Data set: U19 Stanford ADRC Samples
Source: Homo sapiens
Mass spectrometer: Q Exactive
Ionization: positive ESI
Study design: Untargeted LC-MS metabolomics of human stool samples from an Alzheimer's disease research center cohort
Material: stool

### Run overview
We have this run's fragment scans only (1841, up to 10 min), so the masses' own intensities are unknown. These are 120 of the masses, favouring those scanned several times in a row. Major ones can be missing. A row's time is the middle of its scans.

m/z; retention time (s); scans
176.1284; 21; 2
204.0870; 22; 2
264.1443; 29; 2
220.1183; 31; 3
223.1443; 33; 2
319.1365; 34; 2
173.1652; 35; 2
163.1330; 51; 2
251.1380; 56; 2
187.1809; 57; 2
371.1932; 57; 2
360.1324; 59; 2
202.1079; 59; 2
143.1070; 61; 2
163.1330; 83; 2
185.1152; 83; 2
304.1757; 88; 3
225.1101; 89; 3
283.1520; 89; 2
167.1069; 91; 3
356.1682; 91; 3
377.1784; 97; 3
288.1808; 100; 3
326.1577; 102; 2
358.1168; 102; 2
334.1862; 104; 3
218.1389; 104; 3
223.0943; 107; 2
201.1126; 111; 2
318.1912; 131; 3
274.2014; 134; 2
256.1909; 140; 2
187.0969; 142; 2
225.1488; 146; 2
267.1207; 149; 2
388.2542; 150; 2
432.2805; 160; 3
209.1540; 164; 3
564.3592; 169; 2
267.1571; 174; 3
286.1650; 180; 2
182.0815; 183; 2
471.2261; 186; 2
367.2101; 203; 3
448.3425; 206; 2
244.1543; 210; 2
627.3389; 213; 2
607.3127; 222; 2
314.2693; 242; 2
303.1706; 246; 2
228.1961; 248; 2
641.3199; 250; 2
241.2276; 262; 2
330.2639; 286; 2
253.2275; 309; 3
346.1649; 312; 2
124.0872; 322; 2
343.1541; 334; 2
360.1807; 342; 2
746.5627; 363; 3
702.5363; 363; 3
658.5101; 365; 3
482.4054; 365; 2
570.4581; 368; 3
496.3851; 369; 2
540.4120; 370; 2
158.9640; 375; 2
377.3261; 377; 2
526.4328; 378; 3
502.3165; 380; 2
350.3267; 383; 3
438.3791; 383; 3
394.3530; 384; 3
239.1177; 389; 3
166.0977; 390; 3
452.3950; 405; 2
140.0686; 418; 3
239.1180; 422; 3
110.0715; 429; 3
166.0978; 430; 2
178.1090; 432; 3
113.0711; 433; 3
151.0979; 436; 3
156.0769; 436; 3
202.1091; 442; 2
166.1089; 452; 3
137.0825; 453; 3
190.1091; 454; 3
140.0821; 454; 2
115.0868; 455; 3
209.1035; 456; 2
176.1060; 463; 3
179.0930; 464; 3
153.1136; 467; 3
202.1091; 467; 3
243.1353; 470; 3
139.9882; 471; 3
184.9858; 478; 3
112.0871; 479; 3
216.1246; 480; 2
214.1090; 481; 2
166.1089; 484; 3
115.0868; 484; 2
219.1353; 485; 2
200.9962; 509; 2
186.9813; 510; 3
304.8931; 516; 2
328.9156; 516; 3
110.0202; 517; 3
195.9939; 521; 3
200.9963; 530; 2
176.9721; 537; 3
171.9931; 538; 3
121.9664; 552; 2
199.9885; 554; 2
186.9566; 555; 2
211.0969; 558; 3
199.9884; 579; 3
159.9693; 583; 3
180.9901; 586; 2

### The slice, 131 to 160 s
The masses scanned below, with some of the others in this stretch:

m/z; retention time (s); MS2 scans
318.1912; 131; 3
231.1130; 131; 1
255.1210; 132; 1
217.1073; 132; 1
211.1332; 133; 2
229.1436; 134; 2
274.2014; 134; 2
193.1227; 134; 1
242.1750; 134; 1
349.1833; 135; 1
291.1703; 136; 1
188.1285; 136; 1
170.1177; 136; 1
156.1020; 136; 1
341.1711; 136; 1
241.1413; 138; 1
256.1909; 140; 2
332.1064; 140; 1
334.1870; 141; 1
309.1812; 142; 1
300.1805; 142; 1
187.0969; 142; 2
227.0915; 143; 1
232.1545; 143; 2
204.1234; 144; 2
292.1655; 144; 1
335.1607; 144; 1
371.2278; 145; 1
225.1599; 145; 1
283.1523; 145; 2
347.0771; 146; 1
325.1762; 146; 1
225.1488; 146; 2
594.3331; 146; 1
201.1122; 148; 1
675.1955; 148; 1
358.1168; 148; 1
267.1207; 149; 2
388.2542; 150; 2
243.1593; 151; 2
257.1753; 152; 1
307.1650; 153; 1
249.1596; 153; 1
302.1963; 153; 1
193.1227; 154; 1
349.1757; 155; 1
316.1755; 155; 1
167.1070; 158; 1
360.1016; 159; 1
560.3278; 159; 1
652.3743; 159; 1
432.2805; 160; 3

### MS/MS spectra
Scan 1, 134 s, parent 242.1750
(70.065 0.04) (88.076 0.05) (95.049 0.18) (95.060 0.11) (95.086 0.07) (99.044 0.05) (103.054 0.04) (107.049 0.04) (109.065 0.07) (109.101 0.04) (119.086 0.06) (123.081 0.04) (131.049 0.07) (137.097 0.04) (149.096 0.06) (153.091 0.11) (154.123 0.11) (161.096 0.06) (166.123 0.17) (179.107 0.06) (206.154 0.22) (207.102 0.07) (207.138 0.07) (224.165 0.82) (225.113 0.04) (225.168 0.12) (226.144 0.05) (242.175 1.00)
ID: Ion formula C13H24NO3+; adduct and structure open.
Annotated peaks: 242.175: C13H24NO3+ precursor; 226.144: C12H20NO3+ (loss of CH4); 224.165: C13H22NO2+ (loss of H2O); 207.138: C13H19O2+ (loss of H2O + NH3); 206.154: C13H20NO+ (loss of 2 H2O); 179.107: C11H15O2+; 166.123: C10H16NO+ (loss of C3H8O2); 161.096: C11H13O+; 154.123: C9H16NO+ (loss of C4H8O2); 153.091: C9H13O2+ (loss of C4H11NO); 149.096: C10H13O+; 137.097: C9H13O+ (loss of C4H11NO2); 131.049: C9H7O+; 123.081: C8H11O+ (loss of C5H13NO2); 119.086: C9H11+; 109.101: C8H13+ (loss of C5H11NO3); 109.065: C7H9O+ (loss of C6H15NO2); 107.049: C7H7O+; 103.054: C8H7+; 99.044: C5H7O2+ (loss of C8H17NO); 95.086: C7H11+ (loss of C6H13NO3); 95.049: C6H7O+ (loss of C7H17NO2); 88.076: C4H10NO+ (loss of C9H14O2); 70.065: C4H8N+ (loss of C9H16O3)

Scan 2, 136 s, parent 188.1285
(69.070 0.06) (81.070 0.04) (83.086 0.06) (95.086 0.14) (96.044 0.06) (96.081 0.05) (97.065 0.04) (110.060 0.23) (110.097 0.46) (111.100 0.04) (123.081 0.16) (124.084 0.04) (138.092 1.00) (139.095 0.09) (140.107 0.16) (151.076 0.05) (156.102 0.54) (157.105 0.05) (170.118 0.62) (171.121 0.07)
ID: Ion formula C9H18NO3+; adduct and structure open.
Annotated peaks: 170.118: C9H16NO2+ (loss of H2O); 156.102: C8H14NO2+ (loss of CH4O); 140.107: C8H14NO+ (loss of CH4O2); 138.092: C8H12NO+; 123.081: C8H11O+; 110.097: C7H12N+ (loss of C2H6O3); 110.060: C6H8NO+; 97.065: C6H9O+ (loss of C3H9NO2); 96.081: C6H10N+ (loss of C3H8O3); 96.044: C5H6NO+; 95.086: C7H11+ (loss of C2H7NO3); 83.086: C6H11+ (loss of C3H7NO3); 81.070: C6H9+ (loss of C3H9NO3); 69.070: C5H9+ (loss of C4H9NO3)

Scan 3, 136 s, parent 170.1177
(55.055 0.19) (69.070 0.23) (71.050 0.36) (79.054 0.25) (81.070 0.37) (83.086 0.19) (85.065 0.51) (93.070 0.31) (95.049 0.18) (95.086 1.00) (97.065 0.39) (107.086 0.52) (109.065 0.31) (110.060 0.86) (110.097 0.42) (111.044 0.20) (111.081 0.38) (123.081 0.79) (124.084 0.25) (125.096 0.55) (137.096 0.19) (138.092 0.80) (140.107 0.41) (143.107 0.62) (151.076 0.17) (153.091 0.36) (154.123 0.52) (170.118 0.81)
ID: Ion formula C9H16NO2+; adduct and structure open.
Annotated peaks: 170.118: C9H16NO2+ precursor; 153.091: C9H13O2+ (loss of NH3); 143.107: C8H15O2+ (loss of HCN); 140.107: C8H14NO+ (loss of CH2O); 138.092: C8H12NO+ (loss of CH4O); 125.096: C8H13O+ (loss of CH3NO); 123.081: C8H11O+ (loss of CH5NO); 111.081: C7H11O+ (loss of C2H5NO); 111.044: C6H7O2+ (loss of C3H9N); 110.097: C7H12N+ (loss of C2H4O2); 110.060: C6H8NO+ (loss of C3H8O); 109.065: C7H9O+ (loss of C2H7NO); 107.086: C8H11+ (loss of CH5NO2); 97.065: C6H9O+ (loss of C3H7NO); 95.086: C7H11+ (loss of C2H5NO2); 95.049: C6H7O+ (loss of C3H9NO); 93.070: C7H9+ (loss of C2H7NO2); 85.065: C5H9O+ (loss of C4H7NO); 83.086: C6H11+ (loss of C3H5NO2); 81.070: C6H9+ (loss of C3H7NO2); 79.054: C6H7+ (loss of C3H9NO2); 71.050: C4H7O+ (loss of C5H9NO); 69.070: C5H9+ (loss of C4H7NO2); 55.055: C4H7+ (loss of C5H9NO2)

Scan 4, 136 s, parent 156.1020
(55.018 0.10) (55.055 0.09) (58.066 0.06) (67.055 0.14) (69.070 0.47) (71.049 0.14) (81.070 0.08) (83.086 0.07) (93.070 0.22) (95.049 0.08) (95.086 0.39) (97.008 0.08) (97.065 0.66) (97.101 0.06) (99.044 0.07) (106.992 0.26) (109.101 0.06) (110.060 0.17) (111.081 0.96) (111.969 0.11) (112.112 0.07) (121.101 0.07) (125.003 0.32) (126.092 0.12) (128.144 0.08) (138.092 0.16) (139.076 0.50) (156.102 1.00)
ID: Ion formula C8H14NO2+; adduct and structure open.
Annotated peaks: 156.102: C8H14NO2+ precursor; 139.076: C8H11O2+ (loss of NH3); 138.092: C8H12NO+ (loss of H2O); 126.092: C7H12NO+ (loss of CH2O); 112.112: C7H14N+ (loss of CO2); 111.081: C7H11O+ (loss of CH3NO); 110.060: C6H8NO+ (loss of C2H6O); 99.044: C5H7O2+ (loss of C3H7N); 97.101: C7H13+ (loss of CHNO2); 97.065: C6H9O+ (loss of C2H5NO); 95.086: C7H11+ (loss of CH3NO2); 95.049: C6H7O+ (loss of C2H7NO); 93.070: C7H9+ (loss of CH5NO2); 83.086: C6H11+ (loss of C2H3NO2); 81.070: C6H9+ (loss of C2H5NO2); 71.049: C4H7O+ (loss of C4H7NO); 69.070: C5H9+ (loss of C3H5NO2); 67.055: C5H7+ (loss of C3H7NO2); 58.066: C3H8N+ (loss of C5H6O2); 55.055: C4H7+ (loss of C4H7NO2); 55.018: C3H3O+ (loss of C5H11NO)

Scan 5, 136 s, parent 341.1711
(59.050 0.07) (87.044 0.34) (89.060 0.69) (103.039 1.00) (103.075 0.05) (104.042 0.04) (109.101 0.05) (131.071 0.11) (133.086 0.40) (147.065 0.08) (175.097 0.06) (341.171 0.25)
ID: Ion C16H25N2O6+, likely [M+H]+ of C16H24N2O6; structure open. A better scan would help confirm this.
Annotated peaks: 341.171: C16H25N2O6+ precursor; 175.097: C8H15O4+ (loss of C8H10N2O2); 147.065: C6H11O4+ (loss of C10H14N2O2); 133.086: C6H13O3+; 131.071: C6H11O3+; 109.101: C8H13+; 103.075: C5H11O2+; 103.039: C4H7O3+; 89.060: C4H9O2+; 87.044: C4H7O2+; 59.050: C3H7O+

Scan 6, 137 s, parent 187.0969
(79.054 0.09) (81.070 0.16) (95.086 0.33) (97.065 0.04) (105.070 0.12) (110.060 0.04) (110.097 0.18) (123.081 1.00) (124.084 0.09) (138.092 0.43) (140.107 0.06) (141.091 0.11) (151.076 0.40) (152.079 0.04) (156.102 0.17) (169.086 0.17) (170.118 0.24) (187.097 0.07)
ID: Ion C9H15O4+, likely [M+H]+ of C9H14O4; structure open.
Annotated peaks: 187.097: C9H15O4+ precursor; 169.086: C9H13O3+ (loss of H2O); 151.076: C9H11O2+ (loss of 2 H2O); 141.091: C8H13O2+ (loss of CH2O2); 123.081: C8H11O+ (loss of CH2O2 + H2O); 105.070: C8H9+; 97.065: C6H9O+ (loss of C3H6O3); 95.086: C7H11+ (loss of C2H4O4); 81.070: C6H9+ (loss of C3H6O4); 79.054: C6H7+ (loss of C3H8O4)

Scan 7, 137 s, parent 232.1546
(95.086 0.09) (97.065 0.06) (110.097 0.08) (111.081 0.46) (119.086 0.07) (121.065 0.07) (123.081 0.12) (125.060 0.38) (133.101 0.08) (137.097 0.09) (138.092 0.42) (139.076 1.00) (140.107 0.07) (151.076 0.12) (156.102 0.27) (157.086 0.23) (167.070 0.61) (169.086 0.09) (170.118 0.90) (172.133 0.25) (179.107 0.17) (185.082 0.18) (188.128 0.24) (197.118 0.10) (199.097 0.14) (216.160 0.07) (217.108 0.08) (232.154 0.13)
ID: Ion formula C11H22NO4+; adduct and structure open.
Annotated peaks: 232.154: C11H22NO4+ precursor; 197.118: C11H17O3+ (loss of H2O + NH3); 188.128: C9H18NO3+ (loss of C2H4O); 179.107: C11H15O2+ (loss of 2 H2O + NH3); 172.133: C9H18NO2+ (loss of C2H4O2); 170.118: C9H16NO2+ (loss of C2H6O2); 169.086: C9H13O3+; 157.086: C8H13O3+ (loss of C3H9NO); 156.102: C8H14NO2+ (loss of C3H8O2); 151.076: C9H11O2+; 139.076: C8H11O2+; 137.097: C9H13O+; 133.101: C10H13+; 125.060: C7H9O2+; 123.081: C8H11O+; 121.065: C8H9O+; 119.086: C9H11+; 111.081: C7H11O+ (loss of C4H11NO3); 97.065: C6H9O+ (loss of C5H13NO3); 95.086: C7H11+ (loss of C4H11NO4)

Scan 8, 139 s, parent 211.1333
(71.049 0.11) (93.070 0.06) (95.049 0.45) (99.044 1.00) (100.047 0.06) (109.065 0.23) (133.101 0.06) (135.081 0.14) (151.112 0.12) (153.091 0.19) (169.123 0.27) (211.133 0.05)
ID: Ion formula C12H19O3+; adduct and structure open.
Annotated peaks: 211.133: C12H19O3+ precursor; 169.123: C10H17O2+ (loss of C2H2O); 153.091: C9H13O2+ (loss of C3H6O); 151.112: C10H15O+ (loss of C2H4O2); 135.081: C9H11O+ (loss of C3H8O2); 133.101: C10H13+ (loss of C2H6O3); 109.065: C7H9O+ (loss of C5H10O2); 99.044: C5H7O2+ (loss of C7H12O); 95.049: C6H7O+ (loss of C6H12O2); 93.070: C7H9+ (loss of C5H10O3); 71.049: C4H7O+ (loss of C8H12O2)

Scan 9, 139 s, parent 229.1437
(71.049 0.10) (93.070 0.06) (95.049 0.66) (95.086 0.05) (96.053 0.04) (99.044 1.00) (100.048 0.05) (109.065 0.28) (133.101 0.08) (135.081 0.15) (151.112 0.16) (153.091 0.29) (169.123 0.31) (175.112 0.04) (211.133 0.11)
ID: Ion C12H21O4+, likely [M+H]+ of C12H20O4; structure open.
Annotated peaks: 211.133: C12H19O3+ (loss of H2O); 175.112: C12H15O+ (loss of 3 H2O); 169.123: C10H17O2+ (loss of C2H4O2); 153.091: C9H13O2+ (loss of C3H8O2); 151.112: C10H15O+ (loss of C2H6O3); 135.081: C9H11O+; 133.101: C10H13+; 109.065: C7H9O+ (loss of C5H12O3); 99.044: C5H7O2+ (loss of C7H14O2); 95.086: C7H11+ (loss of C5H10O4); 95.049: C6H7O+ (loss of C6H14O3); 93.070: C7H9+ (loss of C5H12O4); 71.049: C4H7O+ (loss of C8H14O3)

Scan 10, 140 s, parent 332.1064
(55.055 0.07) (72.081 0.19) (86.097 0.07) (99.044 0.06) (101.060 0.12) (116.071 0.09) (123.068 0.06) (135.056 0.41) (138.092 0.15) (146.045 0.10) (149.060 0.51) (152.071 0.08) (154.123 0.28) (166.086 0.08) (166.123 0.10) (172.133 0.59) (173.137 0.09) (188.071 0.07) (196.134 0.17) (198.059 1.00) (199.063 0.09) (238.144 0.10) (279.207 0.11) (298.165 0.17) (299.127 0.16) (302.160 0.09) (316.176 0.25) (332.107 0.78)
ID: [M+H]+ of C16H17N3O3S, probably COc1c(C)cnc(CS(=O)c2nc3ccc(O)cc3[nH]2)c1C. Likely class: Benzimidazoles.
Chance of each structure for C16H17N3O3S [M+H]+: COc1c(C)cnc(CS(=O)c2nc3ccc(O)cc3[nH]2)c1C (72%); not listed (28%)
Annotated peaks: 332.107: C16H18N3O3S+ precursor; 299.127: C16H17N3O3+•; 198.059: C9H12NO2S+ (loss of C7H6N2O); 188.071: C11H10NO2+ (loss of C5H8N2OS); 166.086: C9H12NO2+ (loss of C7H6N2OS); 152.071: C8H10NO2+ (loss of C8H8N2OS); 149.060: C9H9O2+ (loss of C7H9N3OS); 138.092: C8H12NO+ (loss of C8H6N2O2S); 135.056: C7H7N2O+ (loss of C9H11NO2S); 116.071: C5H10NO2+; 101.060: C5H9O2+; 99.044: C5H7O2+; 86.097: C5H12N+; 72.081: C4H10N+; 55.055: C4H7+

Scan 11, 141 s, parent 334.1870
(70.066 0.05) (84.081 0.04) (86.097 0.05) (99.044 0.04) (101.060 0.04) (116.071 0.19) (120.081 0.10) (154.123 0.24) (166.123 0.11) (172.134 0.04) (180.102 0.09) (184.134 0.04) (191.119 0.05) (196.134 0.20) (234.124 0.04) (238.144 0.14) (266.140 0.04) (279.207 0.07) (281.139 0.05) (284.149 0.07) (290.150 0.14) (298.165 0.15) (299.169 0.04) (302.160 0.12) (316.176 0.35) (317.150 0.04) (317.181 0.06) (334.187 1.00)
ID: Ion C15H28NO7+; neutral C15H27NO7, RDBE 3; structure open.
Annotated peaks: 334.187: C15H28NO7+ precursor; 316.176: C15H26NO6+ (loss of H2O); 302.160: C14H24NO6+ (loss of CH4O); 298.165: C15H24NO5+ (loss of 2 H2O); 284.149: C14H22NO5+; 281.139: C15H21O5+ (loss of 2 H2O + NH3); 266.140: C14H20NO4+; 238.144: C13H20NO3+; 196.134: C11H18NO2+ (loss of C4H10O5); 184.134: C10H18NO2+ (loss of C5H10O5); 180.102: C10H14NO2+; 172.134: C9H18NO2+ (loss of C6H10O5); 166.123: C10H16NO+ (loss of C5H12O6); 154.123: C9H16NO+ (loss of C6H12O6); 120.081: C8H10N+; 116.071: C5H10NO2+; 101.060: C5H9O2+; 99.044: C5H7O2+; 86.097: C5H12N+; 84.081: C5H10N+; 70.066: C4H8N+

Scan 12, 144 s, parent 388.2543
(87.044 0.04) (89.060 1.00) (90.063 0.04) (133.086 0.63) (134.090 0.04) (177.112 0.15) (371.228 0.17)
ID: C16H34O9, seen as [M+NH4]+; assigned to Octaethylene glycol, OCCOCCOCCOCCOCCOCCOCCOCCO.
Chance of each structure for C16H34O9 [M+NH4]+: Octaethylene glycol, OCCOCCOCCOCCOCCOCCOCCOCCO (90%); not listed (10%)
Annotated peaks: 371.228: C16H35O9+ (loss of NH3); 177.112: C8H17O4+; 133.086: C6H13O3+; 89.060: C4H9O2+; 87.044: C4H7O2+

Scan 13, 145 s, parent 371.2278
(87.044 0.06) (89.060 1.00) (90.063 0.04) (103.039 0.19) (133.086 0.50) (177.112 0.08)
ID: Elutes with scan 12, and the two masses fit one molecule, C16H34O9, as [M+NH4]+ there and [M+H]+ here. C16H34O9, seen as [M+H]+; assigned to Octaethylene glycol, OCCOCCOCCOCCOCCOCCOCCOCCO.
Chance of each structure for C16H34O9 [M+H]+: Octaethylene glycol, OCCOCCOCCOCCOCCOCCOCCOCCO (90%); not listed (10%)
Annotated peaks: 177.112: C8H17O4+ (loss of C8H18O5); 133.086: C6H13O3+; 103.039: C4H7O3+; 89.060: C4H9O2+; 87.044: C4H7O2+

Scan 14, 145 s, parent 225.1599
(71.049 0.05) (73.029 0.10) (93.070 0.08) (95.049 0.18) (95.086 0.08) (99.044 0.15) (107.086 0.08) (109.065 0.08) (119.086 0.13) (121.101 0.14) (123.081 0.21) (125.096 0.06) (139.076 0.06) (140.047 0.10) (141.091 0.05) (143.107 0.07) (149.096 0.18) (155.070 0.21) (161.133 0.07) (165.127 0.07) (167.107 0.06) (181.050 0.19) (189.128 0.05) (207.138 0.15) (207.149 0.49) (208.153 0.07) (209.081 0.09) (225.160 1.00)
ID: Ion formula probably C12H21N2O2+.
Annotated peaks: 225.160: C12H21N2O2+ precursor; 207.149: C12H19N2O+ (loss of H2O); 167.107: C10H15O2+ (loss of C2H6N2); 165.127: C11H17O+ (loss of CH4N2O); 149.096: C10H13O+ (loss of C2H8N2O); 143.107: C8H15O2+ (loss of C4H6N2); 141.091: C8H13O2+ (loss of C4H8N2); 139.076: C8H11O2+ (loss of C4H10N2); 125.096: C8H13O+ (loss of C4H8N2O); 123.081: C8H11O+ (loss of C4H10N2O); 121.101: C9H13+ (loss of C3H8N2O2); 119.086: C9H11+ (loss of C3H10N2O2); 109.065: C7H9O+ (loss of C5H12N2O); 107.086: C8H11+ (loss of C4H10N2O2); 99.044: C5H7O2+ (loss of C7H14N2); 95.086: C7H11+ (loss of C5H10N2O2); 95.049: C6H7O+ (loss of C6H14N2O); 93.070: C7H9+ (loss of C5H12N2O2); 73.029: C3H5O2+ (loss of C9H16N2); 71.049: C4H7O+ (loss of C8H14N2O)

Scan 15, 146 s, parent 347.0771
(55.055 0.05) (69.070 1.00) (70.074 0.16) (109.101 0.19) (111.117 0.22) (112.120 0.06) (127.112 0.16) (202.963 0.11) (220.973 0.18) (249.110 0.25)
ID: Ion C12H20NaO8S+, likely [M+Na]+ of C12H20O8S; structure open.
Annotated peaks: 249.110: C12H18NaO4+ (loss of H2O4S); 220.973: C4H6NaO7S+ (loss of C8H14O); 202.963: C4H4NaO6S+ (loss of C8H16O2); 127.112: C8H15O+; 111.117: C8H15+; 109.101: C8H13+; 69.070: C5H9+; 55.055: C4H7+

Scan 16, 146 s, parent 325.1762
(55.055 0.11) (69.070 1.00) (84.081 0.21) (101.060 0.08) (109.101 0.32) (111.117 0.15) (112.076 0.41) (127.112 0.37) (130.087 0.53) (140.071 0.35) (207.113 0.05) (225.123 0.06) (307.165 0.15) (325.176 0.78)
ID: Ion formula probably C16H25N2O5+.
Annotated peaks: 325.176: C16H25N2O5+ precursor; 307.165: C16H23N2O4+ (loss of H2O); 225.123: C11H17N2O3+ (loss of C5H8O2); 207.113: C11H15N2O2+ (loss of C5H10O3); 140.071: C7H10NO2+ (loss of C9H15NO3); 130.087: C6H12NO2+ (loss of C10H13NO3); 127.112: C8H15O+ (loss of C8H10N2O4); 112.076: C6H10NO+; 111.117: C8H15+; 109.101: C8H13+; 101.060: C5H9O2+; 84.081: C5H10N+; 69.070: C5H9+; 55.055: C4H7+

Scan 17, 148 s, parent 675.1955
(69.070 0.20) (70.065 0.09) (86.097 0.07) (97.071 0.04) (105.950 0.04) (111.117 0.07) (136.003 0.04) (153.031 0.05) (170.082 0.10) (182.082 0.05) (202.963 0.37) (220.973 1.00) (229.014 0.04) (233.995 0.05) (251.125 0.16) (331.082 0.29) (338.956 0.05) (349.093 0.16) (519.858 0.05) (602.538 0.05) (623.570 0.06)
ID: Fragments with one fitting formula: 170.082 C8H12NO3+, 111.117 C8H15+, 86.097 C5H12N+, 70.065 C4H8N+, 69.070 C5H9+. No confident formula. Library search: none.

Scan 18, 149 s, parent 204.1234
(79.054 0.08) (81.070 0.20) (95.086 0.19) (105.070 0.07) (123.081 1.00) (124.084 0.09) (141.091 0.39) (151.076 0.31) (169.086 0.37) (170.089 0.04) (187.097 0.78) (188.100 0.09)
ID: This mass peaks at the same time as that of scan 6, and together they fit one molecule, C9H14O4, as [M+H]+ there and [M+NH4]+ here. So this ion is probably C9H18NO4+.
Annotated peaks: 187.097: C9H15O4+ (loss of NH3); 169.086: C9H13O3+ (loss of H2O + NH3); 151.076: C9H11O2+ (loss of 2 H2O + NH3); 141.091: C8H13O2+ (loss of CH5NO2); 123.081: C8H11O+; 105.070: C8H9+; 95.086: C7H11+ (loss of C2H7NO4); 81.070: C6H9+ (loss of C3H9NO4); 79.054: C6H7+

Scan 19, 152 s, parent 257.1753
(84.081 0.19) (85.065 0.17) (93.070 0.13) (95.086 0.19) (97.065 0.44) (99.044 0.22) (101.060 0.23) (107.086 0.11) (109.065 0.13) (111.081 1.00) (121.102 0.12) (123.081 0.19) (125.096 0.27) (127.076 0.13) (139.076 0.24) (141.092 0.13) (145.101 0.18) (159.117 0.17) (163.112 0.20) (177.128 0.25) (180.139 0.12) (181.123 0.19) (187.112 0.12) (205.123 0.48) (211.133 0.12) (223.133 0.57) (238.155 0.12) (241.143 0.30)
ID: Neutral losses: C2H6O to 211.133. Fragments with one fitting formula: 141.092 C8H13O2+, 127.076 C7H11O2+, 125.096 C8H13O+, 123.081 C8H11O+, 121.102 C9H13+, 111.081 C7H11O+, 109.065 C7H9O+, 107.086 C8H11+, 101.060 C5H9O2+, 99.044 C5H7O2+, 97.065 C6H9O+, 95.086 C7H11+, 93.070 C7H9+, 85.065 C5H9O+, 84.081 C5H10N+. Often a marker: 84.081 (lysine or pipecolate immonium); isomers are possible. No confident formula. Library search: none.

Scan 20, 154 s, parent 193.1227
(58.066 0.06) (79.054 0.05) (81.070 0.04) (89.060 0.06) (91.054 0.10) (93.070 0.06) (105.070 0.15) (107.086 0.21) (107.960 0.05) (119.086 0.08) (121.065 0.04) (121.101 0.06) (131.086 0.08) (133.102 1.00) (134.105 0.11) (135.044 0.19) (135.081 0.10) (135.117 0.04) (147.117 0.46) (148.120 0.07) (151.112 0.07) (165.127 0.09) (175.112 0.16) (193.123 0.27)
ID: Ion formula C12H17O2+; adduct and structure open.
Annotated peaks: 193.123: C12H17O2+ precursor; 175.112: C12H15O+ (loss of H2O); 165.127: C11H17O+ (loss of CO); 151.112: C10H15O+ (loss of C2H2O); 147.117: C11H15+ (loss of CH2O2); 135.117: C10H15+ (loss of C2H2O2); 135.081: C9H11O+ (loss of C3H6O); 135.044: C8H7O2+ (loss of C4H10); 133.102: C10H13+ (loss of C2H4O2); 131.086: C10H11+ (loss of C2H6O2); 121.101: C9H13+ (loss of C3H4O2); 121.065: C8H9O+ (loss of C4H8O); 119.086: C9H11+ (loss of C3H6O2); 107.086: C8H11+ (loss of C4H6O2); 105.070: C8H9+ (loss of C4H8O2); 93.070: C7H9+ (loss of C5H8O2); 91.054: C7H7+ (loss of C5H10O2); 81.070: C6H9+ (loss of C6H8O2); 79.054: C6H7+ (loss of C6H10O2)

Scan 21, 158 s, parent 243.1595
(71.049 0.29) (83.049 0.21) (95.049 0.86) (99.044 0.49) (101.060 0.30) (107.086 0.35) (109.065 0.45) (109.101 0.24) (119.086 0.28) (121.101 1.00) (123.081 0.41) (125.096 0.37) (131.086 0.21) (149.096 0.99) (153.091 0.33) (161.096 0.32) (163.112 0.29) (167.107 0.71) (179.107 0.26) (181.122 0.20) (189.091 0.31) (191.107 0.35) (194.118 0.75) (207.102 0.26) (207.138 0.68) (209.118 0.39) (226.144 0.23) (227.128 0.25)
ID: Ion C13H23O4+, likely [M+H]+ of C13H22O4; structure open.
Annotated peaks: 227.128: C12H19O4+ (loss of CH4); 209.118: C12H17O3+; 207.138: C13H19O2+ (loss of 2 H2O); 191.107: C12H15O2+; 181.122: C11H17O2+ (loss of C2H6O2); 179.107: C11H15O2+; 167.107: C10H15O2+ (loss of C3H8O2); 163.112: C11H15O+; 161.096: C11H13O+; 153.091: C9H13O2+ (loss of C4H10O2); 149.096: C10H13O+; 131.086: C10H11+; 125.096: C8H13O+ (loss of C5H10O3); 123.081: C8H11O+ (loss of C5H12O3); 121.101: C9H13+ (loss of C4H10O4); 119.086: C9H11+; 109.101: C8H13+ (loss of C5H10O4); 109.065: C7H9O+ (loss of C6H14O3); 107.086: C8H11+ (loss of C5H12O4); 101.060: C5H9O2+ (loss of C8H14O2); 99.044: C5H7O2+ (loss of C8H16O2); 95.049: C6H7O+ (loss of C7H16O3); 83.049: C5H7O+ (loss of C8H16O3); 71.049: C4H7O+ (loss of C9H16O3)

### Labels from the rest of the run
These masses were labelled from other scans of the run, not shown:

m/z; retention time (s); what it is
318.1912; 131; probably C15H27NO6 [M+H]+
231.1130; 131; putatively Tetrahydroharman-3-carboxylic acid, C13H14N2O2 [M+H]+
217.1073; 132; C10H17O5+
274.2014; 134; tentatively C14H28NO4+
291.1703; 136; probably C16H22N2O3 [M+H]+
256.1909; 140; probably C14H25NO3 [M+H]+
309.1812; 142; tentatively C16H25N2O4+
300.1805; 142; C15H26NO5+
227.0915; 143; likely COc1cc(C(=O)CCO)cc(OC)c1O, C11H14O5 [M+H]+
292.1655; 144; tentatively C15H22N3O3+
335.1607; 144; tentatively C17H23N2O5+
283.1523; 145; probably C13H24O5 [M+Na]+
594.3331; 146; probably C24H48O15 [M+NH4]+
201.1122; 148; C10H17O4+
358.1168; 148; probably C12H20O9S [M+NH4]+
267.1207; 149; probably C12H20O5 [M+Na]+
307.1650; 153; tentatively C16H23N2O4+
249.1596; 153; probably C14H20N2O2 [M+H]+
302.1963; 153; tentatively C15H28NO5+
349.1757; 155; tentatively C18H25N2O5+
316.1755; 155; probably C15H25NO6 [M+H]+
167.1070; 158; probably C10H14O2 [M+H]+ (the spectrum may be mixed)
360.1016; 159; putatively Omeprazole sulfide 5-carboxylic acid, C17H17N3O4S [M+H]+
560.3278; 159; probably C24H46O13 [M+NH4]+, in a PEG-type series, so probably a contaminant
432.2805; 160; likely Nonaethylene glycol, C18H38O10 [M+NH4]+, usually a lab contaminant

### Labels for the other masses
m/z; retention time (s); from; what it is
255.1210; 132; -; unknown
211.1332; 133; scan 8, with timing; probably [M+H-H2O]+ of the molecule that gives 229.1436 (C12H20O4)
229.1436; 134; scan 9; probably C12H20O4 [M+H]+
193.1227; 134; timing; probably [M+H-2H2O]+ of the molecule that gives 229.1436 (C12H20O4)
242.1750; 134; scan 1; C13H24NO3+
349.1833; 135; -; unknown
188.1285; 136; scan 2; C9H18NO3+
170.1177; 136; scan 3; C9H16NO2+
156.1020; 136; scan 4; C8H14NO2+
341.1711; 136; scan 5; probably C16H24N2O6 [M+H]+
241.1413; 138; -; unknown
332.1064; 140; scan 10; likely COc1c(C)cnc(CS(=O)c2nc3ccc(O)cc3[nH]2)c1C, C16H17N3O3S [M+H]+
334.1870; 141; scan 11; C15H28NO7+
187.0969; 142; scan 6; probably C9H14O4 [M+H]+
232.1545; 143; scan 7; C11H22NO4+
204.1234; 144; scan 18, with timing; probably [M+NH4]+ of the molecule that gives 187.0969 (C9H14O4)
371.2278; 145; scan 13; Octaethylene glycol, C16H34O9 [M+H]+, usually a lab contaminant
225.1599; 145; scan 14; tentatively C12H21N2O2+
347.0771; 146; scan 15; probably C12H20O8S [M+Na]+
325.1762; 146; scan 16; tentatively C16H25N2O5+
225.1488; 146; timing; probably [M+H-H2O]+ of the molecule that gives 243.1593 (C13H22O4)
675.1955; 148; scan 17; unknown
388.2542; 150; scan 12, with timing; probably [M+NH4]+ of the molecule that gives 371.2278 (Octaethylene glycol), usually a lab contaminant
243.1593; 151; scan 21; probably C13H22O4 [M+H]+
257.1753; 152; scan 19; unknown
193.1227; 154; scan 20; C12H17O2+
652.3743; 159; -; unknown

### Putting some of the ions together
- At 134 s, 3 masses probably come from one molecule, C12H20O4: 229.1436 [M+H]+, 211.1332 [M+H-H2O]+ and 193.1227 [M+H-2H2O]+.
- At 142 s, 2 masses probably come from one molecule, C9H14O4: 187.0969 [M+H]+ and 204.1234 [M+NH4]+.
- At 145 s, 2 masses probably come from one molecule, Octaethylene glycol (C16H34O9), usually a lab contaminant: 371.2278 [M+H]+ and 388.2542 [M+NH4]+.
- At 151 s, 2 masses probably come from one molecule, C13H22O4: 243.1593 [M+H]+ and 225.1488 [M+H-H2O]+.